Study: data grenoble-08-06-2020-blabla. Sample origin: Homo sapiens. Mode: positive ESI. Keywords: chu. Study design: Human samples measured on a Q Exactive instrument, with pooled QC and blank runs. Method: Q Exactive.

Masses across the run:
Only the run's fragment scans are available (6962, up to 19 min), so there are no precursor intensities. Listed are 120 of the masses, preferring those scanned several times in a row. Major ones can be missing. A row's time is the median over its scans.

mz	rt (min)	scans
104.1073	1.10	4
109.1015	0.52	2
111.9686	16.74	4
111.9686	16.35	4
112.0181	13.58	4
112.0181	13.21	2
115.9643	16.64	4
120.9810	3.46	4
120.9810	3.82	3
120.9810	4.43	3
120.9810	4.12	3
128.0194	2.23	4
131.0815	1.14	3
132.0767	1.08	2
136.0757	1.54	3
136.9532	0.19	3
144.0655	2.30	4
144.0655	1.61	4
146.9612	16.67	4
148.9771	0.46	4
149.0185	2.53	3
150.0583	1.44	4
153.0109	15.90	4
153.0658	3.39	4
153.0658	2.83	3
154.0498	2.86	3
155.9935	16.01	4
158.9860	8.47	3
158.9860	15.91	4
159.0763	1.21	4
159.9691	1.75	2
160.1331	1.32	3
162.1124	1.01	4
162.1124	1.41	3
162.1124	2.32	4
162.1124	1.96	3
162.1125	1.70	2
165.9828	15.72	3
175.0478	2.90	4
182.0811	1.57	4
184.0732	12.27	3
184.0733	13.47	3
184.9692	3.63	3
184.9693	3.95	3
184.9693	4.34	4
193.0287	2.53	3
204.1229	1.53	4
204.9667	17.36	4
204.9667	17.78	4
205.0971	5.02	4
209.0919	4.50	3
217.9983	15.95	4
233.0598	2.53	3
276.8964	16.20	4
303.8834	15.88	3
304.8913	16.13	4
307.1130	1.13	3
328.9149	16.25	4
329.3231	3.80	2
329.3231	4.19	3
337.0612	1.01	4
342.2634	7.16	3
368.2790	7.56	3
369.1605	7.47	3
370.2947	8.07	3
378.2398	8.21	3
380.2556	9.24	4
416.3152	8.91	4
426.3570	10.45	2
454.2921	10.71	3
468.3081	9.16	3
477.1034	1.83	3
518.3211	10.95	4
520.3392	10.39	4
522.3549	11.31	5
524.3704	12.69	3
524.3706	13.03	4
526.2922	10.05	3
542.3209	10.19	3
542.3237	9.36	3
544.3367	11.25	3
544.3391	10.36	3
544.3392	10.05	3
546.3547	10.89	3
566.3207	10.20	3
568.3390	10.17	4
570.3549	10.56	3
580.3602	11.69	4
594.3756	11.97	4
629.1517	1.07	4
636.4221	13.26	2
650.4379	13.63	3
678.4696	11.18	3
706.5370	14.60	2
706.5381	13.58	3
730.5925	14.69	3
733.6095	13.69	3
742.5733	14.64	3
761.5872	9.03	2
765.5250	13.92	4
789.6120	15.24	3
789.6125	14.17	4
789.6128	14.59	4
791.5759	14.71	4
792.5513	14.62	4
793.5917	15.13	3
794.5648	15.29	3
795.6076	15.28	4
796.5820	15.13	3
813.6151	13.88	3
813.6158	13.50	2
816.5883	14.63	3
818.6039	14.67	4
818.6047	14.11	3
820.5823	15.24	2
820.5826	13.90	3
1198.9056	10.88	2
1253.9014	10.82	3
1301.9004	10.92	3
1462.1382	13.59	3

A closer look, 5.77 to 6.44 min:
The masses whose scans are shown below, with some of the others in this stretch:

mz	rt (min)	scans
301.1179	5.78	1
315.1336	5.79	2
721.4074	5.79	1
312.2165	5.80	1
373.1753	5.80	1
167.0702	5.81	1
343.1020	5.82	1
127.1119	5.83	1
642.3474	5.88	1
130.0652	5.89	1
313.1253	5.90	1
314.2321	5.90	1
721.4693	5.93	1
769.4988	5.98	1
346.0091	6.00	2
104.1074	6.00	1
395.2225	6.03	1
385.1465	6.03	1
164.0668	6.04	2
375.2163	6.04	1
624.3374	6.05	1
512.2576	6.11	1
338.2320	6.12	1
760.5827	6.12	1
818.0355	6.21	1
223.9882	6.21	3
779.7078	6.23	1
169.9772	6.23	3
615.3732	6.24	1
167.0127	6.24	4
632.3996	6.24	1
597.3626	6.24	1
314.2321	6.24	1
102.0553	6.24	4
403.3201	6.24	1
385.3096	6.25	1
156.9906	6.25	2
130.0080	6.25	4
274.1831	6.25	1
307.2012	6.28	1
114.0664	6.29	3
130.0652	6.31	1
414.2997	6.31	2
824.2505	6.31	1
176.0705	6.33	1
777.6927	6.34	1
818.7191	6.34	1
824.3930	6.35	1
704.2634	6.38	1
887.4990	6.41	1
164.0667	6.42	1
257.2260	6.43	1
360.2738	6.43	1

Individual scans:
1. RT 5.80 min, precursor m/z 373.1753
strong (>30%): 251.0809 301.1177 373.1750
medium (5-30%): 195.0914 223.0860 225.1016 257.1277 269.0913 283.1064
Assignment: Composition C20H25N2O5+; not identified further.

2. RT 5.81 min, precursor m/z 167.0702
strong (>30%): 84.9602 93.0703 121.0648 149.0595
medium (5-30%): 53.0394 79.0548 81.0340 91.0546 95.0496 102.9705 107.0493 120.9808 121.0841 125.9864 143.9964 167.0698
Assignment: Composition C9H11O3+; not identified further. Possibly formed in the source.
Peak assignments:
  53.0394 = C4H5+ loss of C5H6O3
  79.0548 = C6H7+ loss of C3H4O3
  81.0340 = C5H5O+ loss of C4H6O2
  91.0546 = C7H7+ loss of C2H4O3
  93.0703 = C7H9+ loss of C2H2O3
  95.0496 = C6H7O+ loss of C3H4O2
  107.0493 = C7H7O+ loss of C2H4O2
  121.0648 = C8H9O+ loss of CH2O2
  149.0595 = C9H9O2+ loss of H2O
  167.0698 = precursor

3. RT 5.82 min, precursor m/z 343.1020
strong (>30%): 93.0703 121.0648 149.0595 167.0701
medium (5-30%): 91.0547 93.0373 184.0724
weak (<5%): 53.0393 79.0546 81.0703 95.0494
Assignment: Composition C15H19O9+; not identified further.
Peak assignments:
  53.0393 = C4H5+
  79.0546 = C6H7+
  81.0703 = C6H9+
  91.0547 = C7H7+
  93.0703 = C7H9+
  95.0494 = C6H7O+
  121.0648 = C8H9O+
  149.0595 = C9H9O2+ loss of C6H10O7
  167.0701 = C9H11O3+ loss of C6H8O6

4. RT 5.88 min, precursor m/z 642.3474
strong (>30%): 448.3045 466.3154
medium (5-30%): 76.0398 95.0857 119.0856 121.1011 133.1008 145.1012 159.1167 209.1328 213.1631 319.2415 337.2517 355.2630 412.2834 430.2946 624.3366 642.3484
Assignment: Likely formula C32H51NO12 ([M+H]+, ion C32H52NO12+).
Chance of each structure for C32H51NO12 [M+H]+:
  CC(CCC(=O)NCC(=O)O)C1CCC2C3C(O)CC4CC(OC5OC(C(=O)O)C(O)C(O)C5O)CCC4(C)C3CC(O)C12C: 0.07
  CC(CCC(=O)NCC(=O)O)C1CCC2C3CCC4CC(OC5OC(C(=O)O)C(O)C(O)C5O)CC(O)C4(C)C3CC(O)C12C: 0.06
  CC(CCC(=O)NCC(=O)O)C1CCC2C3C(OC4OC(C(=O)O)C(O)C(O)C4O)C(O)C4CC(O)CCC4(C)C3CCC12C (in silico): 0.04
  CC(CCC(=O)NCC(=O)O)C1CCC2C3C(O)C(OC4OC(C(=O)O)C(O)C(O)C4O)C4CC(O)CCC4(C)C3CCC12C (in silico): 0.04
  not listed: 0.79
Peak assignments:
  76.0398 = C2H6NO2+
  95.0857 = C7H11+
  119.0856 = C9H11+
  121.1011 = C9H13+
  133.1008 = C10H13+
  145.1012 = C11H13+
  159.1167 = C12H15+
  209.1328 = C16H17+
  355.2630 = C24H35O2+
  412.2834 = C23H40O6+•
  642.3484 = precursor

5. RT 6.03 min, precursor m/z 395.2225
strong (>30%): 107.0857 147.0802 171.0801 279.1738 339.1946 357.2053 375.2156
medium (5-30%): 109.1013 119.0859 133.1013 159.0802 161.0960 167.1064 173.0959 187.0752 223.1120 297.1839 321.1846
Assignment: By mass alone: 133.1013 C10H13+, 119.0859 C9H11+, 109.1013 C8H13+, 107.0857 C8H11+. No confident formula. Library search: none.

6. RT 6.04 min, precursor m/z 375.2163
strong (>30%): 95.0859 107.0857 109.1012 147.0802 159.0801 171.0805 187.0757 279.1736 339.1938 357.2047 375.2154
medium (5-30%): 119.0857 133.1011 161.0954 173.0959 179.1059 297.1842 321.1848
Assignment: Likely formula C22H30O5 ([M+H]+, ion C22H31O5+).
Chance of each structure for C22H30O5 [M+H]+:
  CC1CC2C3CCC4=CC(=O)C=CC4(C)C3C(=O)CC2(C)C1(O)C(O)CO: 0.25
  CC1CC2C(C(=O)CC3(C)C2CCC3(O)C(O)CO)C2(C)C=CC(=O)C=C12: 0.17
  CC1CC2C3C(O)C(O)C4=CC(=O)C=CC4(C)C3CCC2(C)C1C(=O)CO: 0.06
  CC1(O)CC2C3CCC4=CC(=O)C=CC4(C)C3C(O)CC2(C)C1C(=O)CO: 0.04
  not listed: 0.48
Peak assignments:
  95.0859 = C7H11+
  107.0857 = C8H11+
  109.1012 = C8H13+
  119.0857 = C9H11+
  133.1011 = C10H13+
  147.0802 = C10H11O+
  159.0801 = C11H11O+
  171.0805 = C12H11O+
  173.0959 = C12H13O+
  187.0757 = C12H11O2+ loss of C10H20O3
  321.1848 = C22H25O2+ loss of 3 H2O
  375.2154 = precursor

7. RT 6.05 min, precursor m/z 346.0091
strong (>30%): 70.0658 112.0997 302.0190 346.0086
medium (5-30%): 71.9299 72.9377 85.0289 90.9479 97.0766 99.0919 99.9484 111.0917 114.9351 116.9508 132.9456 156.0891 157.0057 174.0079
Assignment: Likely iron adduct ion: FeC10H14N2O8+.

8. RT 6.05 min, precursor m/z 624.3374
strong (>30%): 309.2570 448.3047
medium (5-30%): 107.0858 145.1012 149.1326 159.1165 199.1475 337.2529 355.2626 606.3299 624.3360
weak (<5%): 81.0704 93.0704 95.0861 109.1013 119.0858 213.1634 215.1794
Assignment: Likely formula C32H49NO11 ([M+H]+, ion C32H50NO11+).
Peak assignments:
  81.0704 = C6H9+
  93.0704 = C7H9+
  95.0861 = C7H11+
  107.0858 = C8H11+
  109.1013 = C8H13+
  119.0858 = C9H11+
  145.1012 = C11H13+
  149.1326 = C11H17+
  159.1165 = C12H15+
  213.1634 = C16H21+
  215.1794 = C16H23+
  337.2529 = C24H33O+
  606.3299 = C32H48NO10+ loss of H2O
  624.3360 = precursor

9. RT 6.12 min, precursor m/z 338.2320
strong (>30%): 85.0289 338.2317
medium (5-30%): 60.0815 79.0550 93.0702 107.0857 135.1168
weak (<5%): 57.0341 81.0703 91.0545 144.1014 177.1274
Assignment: Likely formula C19H31NO4 ([M+H]+, ion C19H32NO4+).
Peak assignments:
  57.0341 = C3H5O+
  60.0815 = C3H10N+
  79.0550 = C6H7+
  81.0703 = C6H9+
  85.0289 = C4H5O2+
  91.0545 = C7H7+
  93.0702 = C7H9+
  107.0857 = C8H11+
  135.1168 = C10H15+
  144.1014 = C7H14NO2+ loss of C12H18O2
  177.1274 = C12H17O+ loss of C7H15NO3
  338.2317 = precursor

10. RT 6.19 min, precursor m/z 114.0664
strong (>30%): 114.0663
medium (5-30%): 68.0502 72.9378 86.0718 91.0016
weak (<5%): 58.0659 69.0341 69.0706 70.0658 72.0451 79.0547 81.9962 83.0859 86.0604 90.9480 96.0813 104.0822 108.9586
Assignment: Composition C4H8N3O+; not identified further. A better scan would help confirm this.

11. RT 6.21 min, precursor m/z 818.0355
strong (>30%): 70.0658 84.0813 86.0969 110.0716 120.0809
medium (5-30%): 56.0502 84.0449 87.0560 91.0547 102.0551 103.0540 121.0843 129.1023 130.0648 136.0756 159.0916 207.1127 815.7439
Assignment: By mass alone: 159.0916 C10H11N2+, 129.1023 C6H13N2O+, 120.0809 C8H10N+, 110.0716 C5H8N3+, 103.0540 C8H7+, 102.0551 C4H8NO2+, 91.0547 C7H7+, 87.0560 C3H7N2O+, 86.0969 C5H12N+, 84.0813 C5H10N+, 84.0449 C4H6NO+, 70.0658 C4H8N+, 56.0502 C3H6N+. Possible markers: 159.0916 (tryptophan immonium), 120.0809 (phenylalanine immonium), 110.0716 (histidine immonium). No confident formula. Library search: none.

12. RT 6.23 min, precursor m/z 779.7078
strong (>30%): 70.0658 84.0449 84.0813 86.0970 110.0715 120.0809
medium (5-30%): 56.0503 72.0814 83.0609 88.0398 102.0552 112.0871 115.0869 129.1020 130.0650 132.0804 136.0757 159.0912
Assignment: By mass alone: 136.0757 C8H10NO+, 130.0650 C9H8N+, 120.0809 C8H10N+, 115.0869 C5H11N2O+, 112.0871 C5H10N3+, 110.0715 C5H8N3+, 102.0552 C4H8NO2+, 88.0398 C3H6NO2+, 86.0970 C5H12N+, 84.0813 C5H10N+, 84.0449 C4H6NO+, 83.0609 C4H7N2+, 72.0814 C4H10N+, 70.0658 C4H8N+. Possible markers: 136.0757 (tyrosine immonium), 130.0650 (indole methylene), 120.0809 (phenylalanine immonium). No confident formula. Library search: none.

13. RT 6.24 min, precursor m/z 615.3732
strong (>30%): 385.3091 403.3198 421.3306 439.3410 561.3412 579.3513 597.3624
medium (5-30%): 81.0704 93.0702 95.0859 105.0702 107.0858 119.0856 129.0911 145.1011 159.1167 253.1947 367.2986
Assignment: Composition C32H55O11+; not identified further.

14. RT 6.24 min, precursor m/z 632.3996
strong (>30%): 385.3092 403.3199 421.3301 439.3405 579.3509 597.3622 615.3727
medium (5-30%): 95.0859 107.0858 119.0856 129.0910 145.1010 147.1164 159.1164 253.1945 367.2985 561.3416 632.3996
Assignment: Likely formula C32H54O11 ([M+NH4]+, ion C32H58NO11+).

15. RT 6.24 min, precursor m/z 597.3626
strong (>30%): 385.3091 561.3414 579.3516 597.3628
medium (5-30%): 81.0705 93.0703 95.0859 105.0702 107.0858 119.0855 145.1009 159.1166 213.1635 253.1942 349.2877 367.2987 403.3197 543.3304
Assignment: Appears at about the same time as scan 14, and the two masses fit one molecule, C32H54O11, as [M+NH4]+ there and [M+H-H2O]+ here. So this ion is probably C32H53O10+.

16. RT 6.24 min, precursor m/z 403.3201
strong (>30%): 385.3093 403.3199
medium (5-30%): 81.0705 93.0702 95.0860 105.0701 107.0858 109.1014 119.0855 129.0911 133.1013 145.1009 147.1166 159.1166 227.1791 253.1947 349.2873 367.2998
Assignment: Composition C26H43O3+; not identified further. Possibly formed in the source.
Peak assignments:
  81.0705 = C6H9+
  93.0702 = C7H9+
  95.0860 = C7H11+
  105.0701 = C8H9+
  107.0858 = C8H11+
  109.1014 = C8H13+
  119.0855 = C9H11+
  129.0911 = C7H13O2+
  133.1013 = C10H13+
  145.1009 = C11H13+
  147.1166 = C11H15+
  159.1166 = C12H15+
  227.1791 = C17H23+ loss of C9H20O3
  367.2998 = C26H39O+ loss of 2 H2O
  403.3199 = precursor

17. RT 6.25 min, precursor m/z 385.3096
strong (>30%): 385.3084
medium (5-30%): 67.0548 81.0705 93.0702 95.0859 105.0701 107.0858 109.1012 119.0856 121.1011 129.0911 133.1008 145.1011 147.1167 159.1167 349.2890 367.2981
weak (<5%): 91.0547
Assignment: Neutral losses: 2 H2O to 349.2890. By mass alone: 159.1167 C12H15+, 147.1167 C11H15+, 145.1011 C11H13+, 129.0911 C7H13O2+, 121.1011 C9H13+, 119.0856 C9H11+, 109.1012 C8H13+, 107.0858 C8H11+, 105.0701 C8H9+, 95.0859 C7H11+, 93.0702 C7H9+, 91.0547 C7H7+, 81.0705 C6H9+, 67.0548 C5H7+. Possible markers: 91.0547 (benzyl or tropylium). No confident formula. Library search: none.

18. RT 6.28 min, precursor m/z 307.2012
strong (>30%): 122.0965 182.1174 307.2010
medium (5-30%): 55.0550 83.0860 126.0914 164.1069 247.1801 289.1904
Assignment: Best ion formula, uncertain: C17H27N2O3+.
Peak assignments:
  55.0550 = C4H7+
  83.0860 = C6H11+
  122.0965 = C8H12N+ loss of C9H15NO3
  126.0914 = C7H12NO+ loss of C10H15NO2
  164.1069 = C10H14NO+ loss of C7H13NO2
  182.1174 = C10H16NO2+ loss of C7H11NO
  307.2010 = precursor

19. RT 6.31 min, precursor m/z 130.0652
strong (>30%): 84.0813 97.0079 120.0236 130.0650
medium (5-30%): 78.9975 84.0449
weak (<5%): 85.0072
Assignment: Composition C9H8N+; not identified further. Some main peaks are unassigned, so the spectrum may be mixed.

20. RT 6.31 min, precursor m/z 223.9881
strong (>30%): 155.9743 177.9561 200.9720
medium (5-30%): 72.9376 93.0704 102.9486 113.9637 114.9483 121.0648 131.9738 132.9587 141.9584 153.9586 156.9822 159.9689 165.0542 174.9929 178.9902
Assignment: Likely inorganic or metal-containing ion.

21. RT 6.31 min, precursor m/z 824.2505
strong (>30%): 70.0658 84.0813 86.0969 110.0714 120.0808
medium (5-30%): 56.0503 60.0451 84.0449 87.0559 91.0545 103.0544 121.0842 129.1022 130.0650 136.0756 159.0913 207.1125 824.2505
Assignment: By mass alone: 130.0650 C9H8N+, 129.1022 C6H13N2O+, 120.0808 C8H10N+, 110.0714 C5H8N3+, 103.0544 C8H7+, 91.0545 C7H7+, 87.0559 C3H7N2O+, 86.0969 C5H12N+, 84.0813 C5H10N+, 84.0449 C4H6NO+, 70.0658 C4H8N+, 60.0451 C2H6NO+. Possible markers: 120.0808 (phenylalanine immonium), 110.0714 (histidine immonium), 86.0969 (leucine or isoleucine immonium). No confident formula. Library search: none.

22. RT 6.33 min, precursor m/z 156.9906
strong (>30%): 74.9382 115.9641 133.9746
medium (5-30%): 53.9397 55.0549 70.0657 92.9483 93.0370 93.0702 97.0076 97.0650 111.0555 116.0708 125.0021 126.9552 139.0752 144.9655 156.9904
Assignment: Likely inorganic or metal-containing ion. A better scan would help confirm this.

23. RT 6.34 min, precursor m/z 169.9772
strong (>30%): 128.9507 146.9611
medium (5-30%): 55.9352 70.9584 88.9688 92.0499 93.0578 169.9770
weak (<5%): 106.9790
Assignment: Likely inorganic or metal-containing ion.

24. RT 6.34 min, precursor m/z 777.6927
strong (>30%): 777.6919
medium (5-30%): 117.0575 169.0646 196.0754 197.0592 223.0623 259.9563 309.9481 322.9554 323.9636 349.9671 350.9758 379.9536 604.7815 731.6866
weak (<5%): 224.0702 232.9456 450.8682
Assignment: Composition C47H94NaO6+; not identified further.

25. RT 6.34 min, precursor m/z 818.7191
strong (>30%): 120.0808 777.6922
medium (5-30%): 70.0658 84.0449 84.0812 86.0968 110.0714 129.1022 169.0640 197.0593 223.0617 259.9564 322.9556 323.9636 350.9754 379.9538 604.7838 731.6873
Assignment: Composition C49H97NNaO6+; not identified further. Another ion of the same compound would help confirm this.

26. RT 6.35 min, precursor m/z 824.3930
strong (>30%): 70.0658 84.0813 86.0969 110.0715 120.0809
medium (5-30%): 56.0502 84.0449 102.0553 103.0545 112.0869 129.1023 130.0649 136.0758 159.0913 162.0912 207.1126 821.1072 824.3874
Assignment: By mass alone: 136.0758 C8H10NO+, 130.0649 C9H8N+, 129.1023 C6H13N2O+, 120.0809 C8H10N+, 112.0869 C5H10N3+, 110.0715 C5H8N3+, 103.0545 C8H7+, 102.0553 C4H8NO2+, 86.0969 C5H12N+, 84.0813 C5H10N+, 84.0449 C4H6NO+, 70.0658 C4H8N+, 56.0502 C3H6N+. Possible markers: 136.0758 (tyrosine immonium), 120.0809 (phenylalanine immonium), 110.0715 (histidine immonium). No confident formula. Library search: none.

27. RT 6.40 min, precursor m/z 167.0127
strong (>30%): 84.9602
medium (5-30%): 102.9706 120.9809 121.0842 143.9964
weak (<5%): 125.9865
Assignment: Likely inorganic or metal-containing ion.

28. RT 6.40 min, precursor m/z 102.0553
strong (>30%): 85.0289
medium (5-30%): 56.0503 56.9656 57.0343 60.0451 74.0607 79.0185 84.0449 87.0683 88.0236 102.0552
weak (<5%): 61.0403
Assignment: Likely formula C4H7NO2 ([M+H]+, ion C4H8NO2+).
Chance of each structure for C4H7NO2 [M+H]+:
  Acetoacetamide, CC(=O)CC(N)=O: 0.27
  not listed: 0.73
Peak assignments:
  56.0503 = C3H6N+ loss of CH2O2
  57.0343 = C3H5O+ loss of CH3NO
  60.0451 = C2H6NO+ loss of C2H2O
  74.0607 = C3H8NO+ loss of CO
  84.0449 = C4H6NO+ loss of H2O
  85.0289 = C4H5O2+ loss of NH3
  102.0552 = precursor

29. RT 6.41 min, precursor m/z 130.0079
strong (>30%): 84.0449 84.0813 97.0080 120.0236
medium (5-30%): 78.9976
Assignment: Likely aluminium adduct ion: AlC3H5NO3+.

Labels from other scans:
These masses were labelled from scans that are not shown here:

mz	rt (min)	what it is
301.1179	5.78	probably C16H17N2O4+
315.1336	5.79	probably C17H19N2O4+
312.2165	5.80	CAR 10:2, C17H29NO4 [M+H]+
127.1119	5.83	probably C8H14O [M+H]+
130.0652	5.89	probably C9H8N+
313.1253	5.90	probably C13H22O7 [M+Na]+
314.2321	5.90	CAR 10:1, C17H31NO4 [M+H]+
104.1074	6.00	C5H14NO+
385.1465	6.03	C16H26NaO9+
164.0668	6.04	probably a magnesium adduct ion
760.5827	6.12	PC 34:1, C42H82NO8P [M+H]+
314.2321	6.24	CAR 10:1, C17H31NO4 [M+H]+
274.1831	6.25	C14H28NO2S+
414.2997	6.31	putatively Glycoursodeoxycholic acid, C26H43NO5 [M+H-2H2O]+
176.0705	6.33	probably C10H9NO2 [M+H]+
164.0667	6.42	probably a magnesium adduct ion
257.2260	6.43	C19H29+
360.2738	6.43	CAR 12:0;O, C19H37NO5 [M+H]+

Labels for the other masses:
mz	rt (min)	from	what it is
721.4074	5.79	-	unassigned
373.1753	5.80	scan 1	probably C20H25N2O5+
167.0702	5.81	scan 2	C9H11O3+
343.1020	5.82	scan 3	C15H19O9+
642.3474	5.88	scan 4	probably C32H51NO12 [M+H]+
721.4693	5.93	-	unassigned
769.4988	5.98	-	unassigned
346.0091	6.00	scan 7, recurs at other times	probably an iron adduct ion (perhaps background, or a peak's tail)
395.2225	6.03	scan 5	unassigned
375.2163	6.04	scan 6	probably C22H30O5 [M+H]+
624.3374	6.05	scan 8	probably C32H49NO11 [M+H]+
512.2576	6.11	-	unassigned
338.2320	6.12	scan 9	probably C19H31NO4 [M+H]+
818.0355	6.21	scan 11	unassigned
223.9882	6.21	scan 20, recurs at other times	probably an inorganic or metal-containing ion (perhaps background, or a peak's tail)
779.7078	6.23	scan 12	unassigned
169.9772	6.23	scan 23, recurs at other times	probably an inorganic or metal-containing ion (perhaps background, or a peak's tail)
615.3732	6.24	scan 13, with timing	probably [M+H]+ of the molecule that gives 632.3996 (C32H54O11)
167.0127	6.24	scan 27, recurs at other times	probably an inorganic or metal-containing ion (perhaps background, or a peak's tail)
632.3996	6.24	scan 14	probably C32H54O11 [M+NH4]+
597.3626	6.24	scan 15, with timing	probably [M+H-H2O]+ of the molecule that gives 632.3996 (C32H54O11)
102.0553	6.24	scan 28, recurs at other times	probably C4H7NO2 [M+H]+ (perhaps background, or a peak's tail)
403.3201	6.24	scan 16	C26H43O3+
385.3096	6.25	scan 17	unassigned
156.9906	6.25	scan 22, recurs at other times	probably an inorganic or metal-containing ion (perhaps background, or a peak's tail)
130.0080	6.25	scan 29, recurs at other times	probably an aluminium adduct ion (perhaps background, or a peak's tail)
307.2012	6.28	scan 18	tentatively C17H27N2O3+
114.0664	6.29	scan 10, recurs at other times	probably C4H8N3O+ (perhaps background, or a peak's tail)
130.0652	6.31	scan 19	probably C9H8N+ (the spectrum may be mixed)
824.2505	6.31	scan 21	unassigned
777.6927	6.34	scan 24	probably C47H94NaO6+
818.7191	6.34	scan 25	probably C49H97NNaO6+
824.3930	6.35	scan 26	unassigned
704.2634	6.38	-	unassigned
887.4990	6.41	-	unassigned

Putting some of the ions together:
- At 6.24 min, 3 masses probably come from one molecule, C32H54O11: 632.3996 [M+NH4]+, 615.3732 [M+H]+ and 597.3626 [M+H-H2O]+.